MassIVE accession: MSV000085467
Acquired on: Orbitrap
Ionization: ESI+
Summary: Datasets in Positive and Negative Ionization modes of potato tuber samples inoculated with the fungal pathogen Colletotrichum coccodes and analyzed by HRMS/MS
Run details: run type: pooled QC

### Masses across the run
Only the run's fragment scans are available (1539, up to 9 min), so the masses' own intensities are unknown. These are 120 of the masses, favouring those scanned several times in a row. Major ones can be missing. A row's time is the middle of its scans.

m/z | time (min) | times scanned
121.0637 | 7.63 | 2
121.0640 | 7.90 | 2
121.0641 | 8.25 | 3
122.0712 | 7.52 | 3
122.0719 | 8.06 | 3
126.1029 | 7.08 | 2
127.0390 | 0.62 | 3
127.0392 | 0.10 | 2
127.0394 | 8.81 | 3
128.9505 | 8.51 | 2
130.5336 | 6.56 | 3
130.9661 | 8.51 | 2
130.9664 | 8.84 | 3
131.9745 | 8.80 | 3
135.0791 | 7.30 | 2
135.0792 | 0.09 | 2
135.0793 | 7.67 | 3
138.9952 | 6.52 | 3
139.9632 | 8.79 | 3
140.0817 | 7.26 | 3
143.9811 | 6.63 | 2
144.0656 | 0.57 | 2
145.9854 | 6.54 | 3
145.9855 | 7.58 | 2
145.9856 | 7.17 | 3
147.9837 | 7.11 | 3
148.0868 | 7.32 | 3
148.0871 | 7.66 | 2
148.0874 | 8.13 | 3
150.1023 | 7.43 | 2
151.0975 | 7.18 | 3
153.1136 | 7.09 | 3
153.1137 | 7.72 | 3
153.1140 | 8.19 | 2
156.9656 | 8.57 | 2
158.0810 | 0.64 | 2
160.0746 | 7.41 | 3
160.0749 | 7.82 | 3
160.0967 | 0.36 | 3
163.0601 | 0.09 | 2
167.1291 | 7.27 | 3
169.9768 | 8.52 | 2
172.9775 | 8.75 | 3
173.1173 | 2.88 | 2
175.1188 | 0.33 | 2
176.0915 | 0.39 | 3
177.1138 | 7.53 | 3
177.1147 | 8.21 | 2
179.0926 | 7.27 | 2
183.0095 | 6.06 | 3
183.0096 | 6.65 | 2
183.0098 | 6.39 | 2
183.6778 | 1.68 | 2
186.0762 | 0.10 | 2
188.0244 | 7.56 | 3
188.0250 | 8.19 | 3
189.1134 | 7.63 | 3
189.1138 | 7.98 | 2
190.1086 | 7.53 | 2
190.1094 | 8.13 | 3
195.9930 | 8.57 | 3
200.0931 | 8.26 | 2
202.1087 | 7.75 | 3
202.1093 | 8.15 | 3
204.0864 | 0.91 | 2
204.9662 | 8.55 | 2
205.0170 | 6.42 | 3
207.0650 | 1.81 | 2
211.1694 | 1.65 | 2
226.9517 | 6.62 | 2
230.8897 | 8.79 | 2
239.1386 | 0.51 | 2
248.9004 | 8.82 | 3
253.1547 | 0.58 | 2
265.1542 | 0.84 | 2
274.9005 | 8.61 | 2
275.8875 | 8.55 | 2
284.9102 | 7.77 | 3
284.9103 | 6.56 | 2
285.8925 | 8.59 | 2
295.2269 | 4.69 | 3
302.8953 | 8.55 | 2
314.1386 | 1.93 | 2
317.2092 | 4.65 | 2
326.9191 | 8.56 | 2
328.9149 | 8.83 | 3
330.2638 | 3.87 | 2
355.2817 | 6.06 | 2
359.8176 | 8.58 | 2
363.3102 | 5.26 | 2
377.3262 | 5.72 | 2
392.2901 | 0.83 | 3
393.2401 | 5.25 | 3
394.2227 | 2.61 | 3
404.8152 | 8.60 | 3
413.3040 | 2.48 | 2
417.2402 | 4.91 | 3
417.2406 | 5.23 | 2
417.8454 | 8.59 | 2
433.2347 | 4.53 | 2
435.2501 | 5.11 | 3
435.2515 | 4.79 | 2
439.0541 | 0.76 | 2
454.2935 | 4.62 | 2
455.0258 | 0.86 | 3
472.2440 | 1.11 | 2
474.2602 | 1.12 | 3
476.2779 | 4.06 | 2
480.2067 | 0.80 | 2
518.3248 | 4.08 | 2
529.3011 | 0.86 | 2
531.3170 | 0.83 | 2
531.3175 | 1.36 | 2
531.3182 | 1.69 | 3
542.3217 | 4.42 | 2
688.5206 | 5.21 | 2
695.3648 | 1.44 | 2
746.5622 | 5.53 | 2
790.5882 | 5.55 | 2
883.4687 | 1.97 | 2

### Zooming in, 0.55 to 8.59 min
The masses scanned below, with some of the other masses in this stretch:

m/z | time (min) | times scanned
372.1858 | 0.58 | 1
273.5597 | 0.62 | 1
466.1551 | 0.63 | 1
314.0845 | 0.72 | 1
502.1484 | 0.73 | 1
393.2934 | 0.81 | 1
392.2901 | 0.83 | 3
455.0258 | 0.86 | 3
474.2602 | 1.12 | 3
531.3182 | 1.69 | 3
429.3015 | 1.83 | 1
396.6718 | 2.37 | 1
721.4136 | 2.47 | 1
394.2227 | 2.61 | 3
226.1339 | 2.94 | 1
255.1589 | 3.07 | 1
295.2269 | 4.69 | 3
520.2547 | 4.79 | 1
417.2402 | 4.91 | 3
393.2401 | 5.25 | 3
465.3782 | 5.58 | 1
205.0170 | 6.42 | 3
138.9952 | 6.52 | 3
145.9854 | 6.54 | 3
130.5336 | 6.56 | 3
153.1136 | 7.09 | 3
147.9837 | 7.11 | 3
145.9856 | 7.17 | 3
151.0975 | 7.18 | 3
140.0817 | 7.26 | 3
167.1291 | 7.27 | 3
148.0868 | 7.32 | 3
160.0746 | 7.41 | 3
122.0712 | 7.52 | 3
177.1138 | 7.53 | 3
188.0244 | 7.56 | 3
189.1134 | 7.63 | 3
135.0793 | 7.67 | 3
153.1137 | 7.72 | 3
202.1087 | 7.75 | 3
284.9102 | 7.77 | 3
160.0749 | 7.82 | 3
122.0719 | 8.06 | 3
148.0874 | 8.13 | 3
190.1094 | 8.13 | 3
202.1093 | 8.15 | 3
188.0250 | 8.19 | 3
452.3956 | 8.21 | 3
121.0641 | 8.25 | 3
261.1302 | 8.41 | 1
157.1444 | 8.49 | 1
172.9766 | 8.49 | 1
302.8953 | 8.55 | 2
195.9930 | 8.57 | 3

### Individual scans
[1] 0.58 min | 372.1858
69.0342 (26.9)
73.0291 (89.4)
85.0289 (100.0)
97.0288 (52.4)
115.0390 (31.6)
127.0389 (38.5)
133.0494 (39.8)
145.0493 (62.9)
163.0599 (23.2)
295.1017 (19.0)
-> Likely formula C14H26O10 ([M+NH4]+, ion C14H30NO10+).
Fragment ions: 69.0342: C4H5O+; 73.0291: C3H5O2+; 85.0289: C4H5O2+; 97.0288: C5H5O2+; 115.0390: C5H7O3+; 127.0389: C6H7O3+; 133.0494: C5H9O4+; 145.0493: C6H9O4+; 163.0599: C6H11O5+; 295.1017: C11H19O9+
Candidates for C14H26O10 [M+NH4]+, with the chance of each: CCCOC1OC(COC2OCC(O)C(O)C2O)C(O)C(O)C1O 0.16; CC(C)OC1OC(COC2OCC(O)C(O)C2O)C(O)C(O)C1O 0.04; CC(C)OC1OC(COC2OCC(O)(CO)C2O)C(O)C(O)C1O 0.03; something else 0.77

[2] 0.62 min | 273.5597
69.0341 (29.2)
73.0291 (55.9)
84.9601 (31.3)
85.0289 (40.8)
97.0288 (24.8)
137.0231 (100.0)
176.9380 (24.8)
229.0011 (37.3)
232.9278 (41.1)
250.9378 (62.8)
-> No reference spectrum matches. Formula: undetermined. By mass alone: 73.0291 C3H5O2+, 69.0341 C4H5O+.

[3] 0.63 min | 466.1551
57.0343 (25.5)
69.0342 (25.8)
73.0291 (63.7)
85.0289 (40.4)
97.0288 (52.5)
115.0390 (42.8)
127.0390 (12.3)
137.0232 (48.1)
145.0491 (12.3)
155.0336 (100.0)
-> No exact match. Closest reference: Gaultherin, COC(=O)c1ccccc1OC1OC(COC2OCC(O)C(O)C2O)C(O)C(O)C1O ([M+NH4]+ 464.1763), shifted by +1.9793 (+O -CH2). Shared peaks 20, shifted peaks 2. Ion C18H28NO13+, neutral C18H24O13. The formula is firmer than the structure.
Fragment ions: 57.0343: C3H5O+; 69.0342: C4H5O+; 73.0291: C3H5O2+; 85.0289: C4H5O2+; 97.0288: C5H5O2+; 115.0390: C5H7O3+; 127.0390: C6H7O3+; 145.0491: C6H9O4+; 155.0336: C7H7O4+

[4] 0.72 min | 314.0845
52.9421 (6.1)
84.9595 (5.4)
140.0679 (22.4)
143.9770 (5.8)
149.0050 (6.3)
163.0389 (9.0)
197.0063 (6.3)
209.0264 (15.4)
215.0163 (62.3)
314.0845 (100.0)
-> Likely formula C11H17NO8 ([M+Na]+, ion C11H17NNaO8+). Class: Carboxylic acids and derivatives.
Fragment ions: 140.0679: C5H11NNaO2+; 163.0389: C9H7O3+; 197.0063: C6H6NaO6+; 209.0264: C4H10NaO8+; 215.0163: C6H8NaO7+ (C5H9NO lost); 314.0845: C11H17NNaO8+ (precursor)
Candidates for C11H17NO8 [M+Na]+, with the chance of each: CC(C)C(N)C(=O)OC(CC(=O)O)(CC(=O)O)C(=O)O 0.23; CC(C)C(NC(=O)C(O)(CC(=O)O)CC(=O)O)C(=O)O (in silico) 0.06; something else 0.71

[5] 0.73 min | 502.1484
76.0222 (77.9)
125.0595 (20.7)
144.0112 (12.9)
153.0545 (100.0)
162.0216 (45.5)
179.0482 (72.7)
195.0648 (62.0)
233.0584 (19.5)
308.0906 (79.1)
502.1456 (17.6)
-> Likely formula C20H27N3O10S ([M+H]+, ion C20H28N3O10S+).
Fragment ions: 76.0222: C2H6NS+; 125.0595: C7H9O2+; 144.0112: C5H6NO2S+; 153.0545: C8H9O3+; 162.0216: C5H8NO3S+; 179.0482: C5H11N2O3S+; 195.0648: C10H11O4+; 233.0584: C8H13N2O4S+; 502.1456: C20H28N3O10S+ (precursor)

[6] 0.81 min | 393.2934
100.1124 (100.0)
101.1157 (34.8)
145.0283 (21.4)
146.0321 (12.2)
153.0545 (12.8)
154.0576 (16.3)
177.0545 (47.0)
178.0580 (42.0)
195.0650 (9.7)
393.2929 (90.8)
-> Likely formula C22H37N3O3 ([M+H]+, ion C22H38N3O3+). What was isolated is the M+1 isotope of that ion.

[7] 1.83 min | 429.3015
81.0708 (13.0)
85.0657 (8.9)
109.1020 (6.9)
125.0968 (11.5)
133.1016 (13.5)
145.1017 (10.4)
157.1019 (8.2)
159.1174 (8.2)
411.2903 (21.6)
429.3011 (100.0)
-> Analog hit: cholic acid | CC(CCC(=O)O)C1CCC2C3C(O)CC4CC(O)CCC4(C)C3CC(O)C12C | [M+H-2H2O]+ | delta +56.0262 | +C3H4O. 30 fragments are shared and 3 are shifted. That gives C27H41O4+. The scaffold is a hypothesis.
Fragment ions: 81.0708: C6H9+; 85.0657: C5H9O+; 109.1020: C8H13+; 125.0968: C8H13O+; 133.1016: C10H13+; 145.1017: C11H13+; 157.1019: C12H13+; 159.1174: C12H15+; 429.3011: C27H41O4+ (precursor)

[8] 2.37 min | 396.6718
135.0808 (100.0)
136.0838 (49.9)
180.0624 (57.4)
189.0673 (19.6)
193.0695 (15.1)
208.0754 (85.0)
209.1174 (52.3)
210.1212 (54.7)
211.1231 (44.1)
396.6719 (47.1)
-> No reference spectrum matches. Formula: undetermined. By mass alone: 135.0808 C9H11O+.

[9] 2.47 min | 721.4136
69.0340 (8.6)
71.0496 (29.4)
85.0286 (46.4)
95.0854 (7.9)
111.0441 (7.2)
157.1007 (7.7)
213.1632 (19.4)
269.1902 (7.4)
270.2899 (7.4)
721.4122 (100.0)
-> Tentative composition C39H61O12+.
Fragment ions: 69.0340: C4H5O+; 71.0496: C4H7O+; 85.0286: C4H5O2+; 95.0854: C7H11+; 111.0441: C6H7O2+; 157.1007: C12H13+; 213.1632: C16H21+; 269.1902: C19H25O+; 721.4122: C39H61O12+ (precursor)

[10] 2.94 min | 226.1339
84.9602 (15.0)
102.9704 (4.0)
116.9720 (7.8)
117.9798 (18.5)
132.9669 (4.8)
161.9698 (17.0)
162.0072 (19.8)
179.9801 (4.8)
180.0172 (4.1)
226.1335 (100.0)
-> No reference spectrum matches. Formula: undetermined.

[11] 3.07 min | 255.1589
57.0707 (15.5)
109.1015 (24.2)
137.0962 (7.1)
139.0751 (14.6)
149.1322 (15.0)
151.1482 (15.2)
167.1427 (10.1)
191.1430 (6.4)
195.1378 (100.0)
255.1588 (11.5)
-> The ion is C14H23O4+.
Fragment ions: 57.0707: C4H9+; 109.1015: C8H13+; 137.0962: C9H13O+; 139.0751: C8H11O2+; 149.1322: C11H17+; 151.1482: C11H19+; 167.1427: C11H19O+ (C3H4O3 lost); 191.1430: C13H19O+ (CH2O2 + H2O lost); 195.1378: C12H19O2+ (C2H4O2 lost); 255.1588: C14H23O4+ (precursor)

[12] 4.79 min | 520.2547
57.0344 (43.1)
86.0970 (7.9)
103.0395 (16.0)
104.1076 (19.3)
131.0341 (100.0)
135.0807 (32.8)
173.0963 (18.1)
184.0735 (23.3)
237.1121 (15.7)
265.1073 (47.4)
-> Likely formula C27H34O9 ([M+NH4]+, ion C27H38NO9+).
Fragment ions: 57.0344: C3H5O+; 103.0395: C4H7O3+; 131.0341: C5H7O4+; 135.0807: C9H11O+; 173.0963: C12H13O+; 237.1121: C13H17O4+; 265.1073: C14H17O5+
Candidates for C27H34O9 [M+NH4]+, with the chance of each: CC(C)OCC(COc1ccc(C(C)(C)c2ccc(OCC(COC=O)OC=O)cc2)cc1)OC=O (in silico) 0.12; something else 0.88

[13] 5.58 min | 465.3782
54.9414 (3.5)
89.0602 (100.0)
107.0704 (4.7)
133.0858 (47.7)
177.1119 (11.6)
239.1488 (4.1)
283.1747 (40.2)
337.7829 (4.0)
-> Likely formula C25H52O7 ([M+H]+, ion C25H53O7+).
Fragment ions: 107.0704: C4H11O3+; 239.1488: C10H23O6+; 283.1747: C12H27O7+
Candidates for C25H52O7 [M+H]+, with the chance of each: CCCCCCCCCCCCCOCCOCCOCCOCCOCCOCCO 0.18; CCCCCCCCCCCC(C)OCCOCCOCCOCCOCCOCCO (in silico) 0.09; something else 0.73

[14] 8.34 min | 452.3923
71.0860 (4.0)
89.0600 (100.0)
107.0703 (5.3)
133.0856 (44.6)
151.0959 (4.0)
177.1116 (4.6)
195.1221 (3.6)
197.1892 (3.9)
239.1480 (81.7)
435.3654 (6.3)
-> Likely CCCCCCCCCCCCCCOCCOCCOCCOCCOCCO or a close isomer (C24H50O6, [M+NH4]+).
Fragment ions: 107.0703: C4H11O3+; 151.0959: C6H15O4+; 239.1480: C10H23O6+

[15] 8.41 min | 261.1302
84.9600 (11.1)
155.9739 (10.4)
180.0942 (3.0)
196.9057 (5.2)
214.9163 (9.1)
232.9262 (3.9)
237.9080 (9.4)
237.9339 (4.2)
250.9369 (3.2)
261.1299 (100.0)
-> Tentative composition C10H22NaO6+. Another ion of the same compound would help confirm this.

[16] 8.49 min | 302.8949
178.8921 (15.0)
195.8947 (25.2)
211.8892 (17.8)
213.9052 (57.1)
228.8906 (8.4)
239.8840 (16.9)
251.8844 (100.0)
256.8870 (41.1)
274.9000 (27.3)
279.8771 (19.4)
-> Reads as inorganic or metal-containing ion.

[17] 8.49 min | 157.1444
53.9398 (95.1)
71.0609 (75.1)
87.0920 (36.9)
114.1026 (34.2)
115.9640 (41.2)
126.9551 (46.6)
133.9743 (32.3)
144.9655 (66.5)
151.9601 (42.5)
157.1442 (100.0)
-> Reads as inorganic or metal-containing ion.

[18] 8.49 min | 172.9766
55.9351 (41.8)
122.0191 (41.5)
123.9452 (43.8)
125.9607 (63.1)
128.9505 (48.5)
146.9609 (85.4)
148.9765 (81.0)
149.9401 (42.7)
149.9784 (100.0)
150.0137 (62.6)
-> Reads as inorganic or metal-containing ion.

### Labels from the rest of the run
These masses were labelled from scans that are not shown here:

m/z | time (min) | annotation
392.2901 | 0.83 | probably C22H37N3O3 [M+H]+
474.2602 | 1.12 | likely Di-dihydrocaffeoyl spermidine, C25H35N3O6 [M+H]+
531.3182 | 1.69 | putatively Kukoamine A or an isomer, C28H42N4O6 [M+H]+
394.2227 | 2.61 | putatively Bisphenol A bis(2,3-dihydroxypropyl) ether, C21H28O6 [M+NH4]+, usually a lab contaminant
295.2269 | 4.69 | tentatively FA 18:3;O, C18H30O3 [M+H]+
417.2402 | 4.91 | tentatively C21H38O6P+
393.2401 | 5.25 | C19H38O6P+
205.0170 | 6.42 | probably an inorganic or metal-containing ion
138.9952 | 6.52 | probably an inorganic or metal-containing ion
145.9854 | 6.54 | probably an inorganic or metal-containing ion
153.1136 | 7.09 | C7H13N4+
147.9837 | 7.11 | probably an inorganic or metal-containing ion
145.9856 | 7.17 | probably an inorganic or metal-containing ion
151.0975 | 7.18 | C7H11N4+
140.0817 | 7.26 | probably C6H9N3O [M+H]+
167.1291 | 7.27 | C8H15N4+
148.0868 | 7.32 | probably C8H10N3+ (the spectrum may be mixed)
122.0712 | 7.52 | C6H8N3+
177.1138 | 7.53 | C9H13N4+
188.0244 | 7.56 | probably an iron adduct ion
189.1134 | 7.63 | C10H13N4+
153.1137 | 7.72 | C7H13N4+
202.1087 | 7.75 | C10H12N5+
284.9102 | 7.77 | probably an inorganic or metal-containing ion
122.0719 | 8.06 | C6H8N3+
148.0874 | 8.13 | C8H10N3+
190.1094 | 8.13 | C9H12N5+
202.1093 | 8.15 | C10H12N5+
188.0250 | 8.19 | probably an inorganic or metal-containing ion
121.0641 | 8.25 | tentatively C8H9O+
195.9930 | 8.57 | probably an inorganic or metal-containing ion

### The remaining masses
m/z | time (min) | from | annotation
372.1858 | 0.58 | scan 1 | probably C14H26O10 [M+NH4]+
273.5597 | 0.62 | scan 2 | not assigned
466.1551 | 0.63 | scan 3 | probably C18H24O13 [M+NH4]+
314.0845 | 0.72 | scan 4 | probably C11H17NO8 [M+Na]+
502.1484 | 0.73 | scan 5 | probably C20H27N3O10S [M+H]+
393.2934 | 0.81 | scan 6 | perhaps an isotope peak of C22H38N3O3+
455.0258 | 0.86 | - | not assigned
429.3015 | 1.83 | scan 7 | C27H41O4+
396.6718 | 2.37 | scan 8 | not assigned
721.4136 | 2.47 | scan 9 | tentatively C39H61O12+
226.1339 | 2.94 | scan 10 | not assigned
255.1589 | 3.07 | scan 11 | C14H23O4+
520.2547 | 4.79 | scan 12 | probably C27H34O9 [M+NH4]+
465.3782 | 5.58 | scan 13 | probably C25H52O7 [M+H]+
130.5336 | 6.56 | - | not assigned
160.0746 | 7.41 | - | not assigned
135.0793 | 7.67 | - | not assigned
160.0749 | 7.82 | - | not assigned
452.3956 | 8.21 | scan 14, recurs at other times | likely CCCCCCCCCCCCCCOCCOCCOCCOCCOCCO or an isomer, C24H50O6 [M+NH4]+, usually a lab contaminant (perhaps background, or a peak's tail)
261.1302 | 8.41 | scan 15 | tentatively C10H22NaO6+
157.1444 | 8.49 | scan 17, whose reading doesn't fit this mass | not assigned
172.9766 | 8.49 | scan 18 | probably an inorganic or metal-containing ion
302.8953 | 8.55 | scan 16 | probably an inorganic or metal-containing ion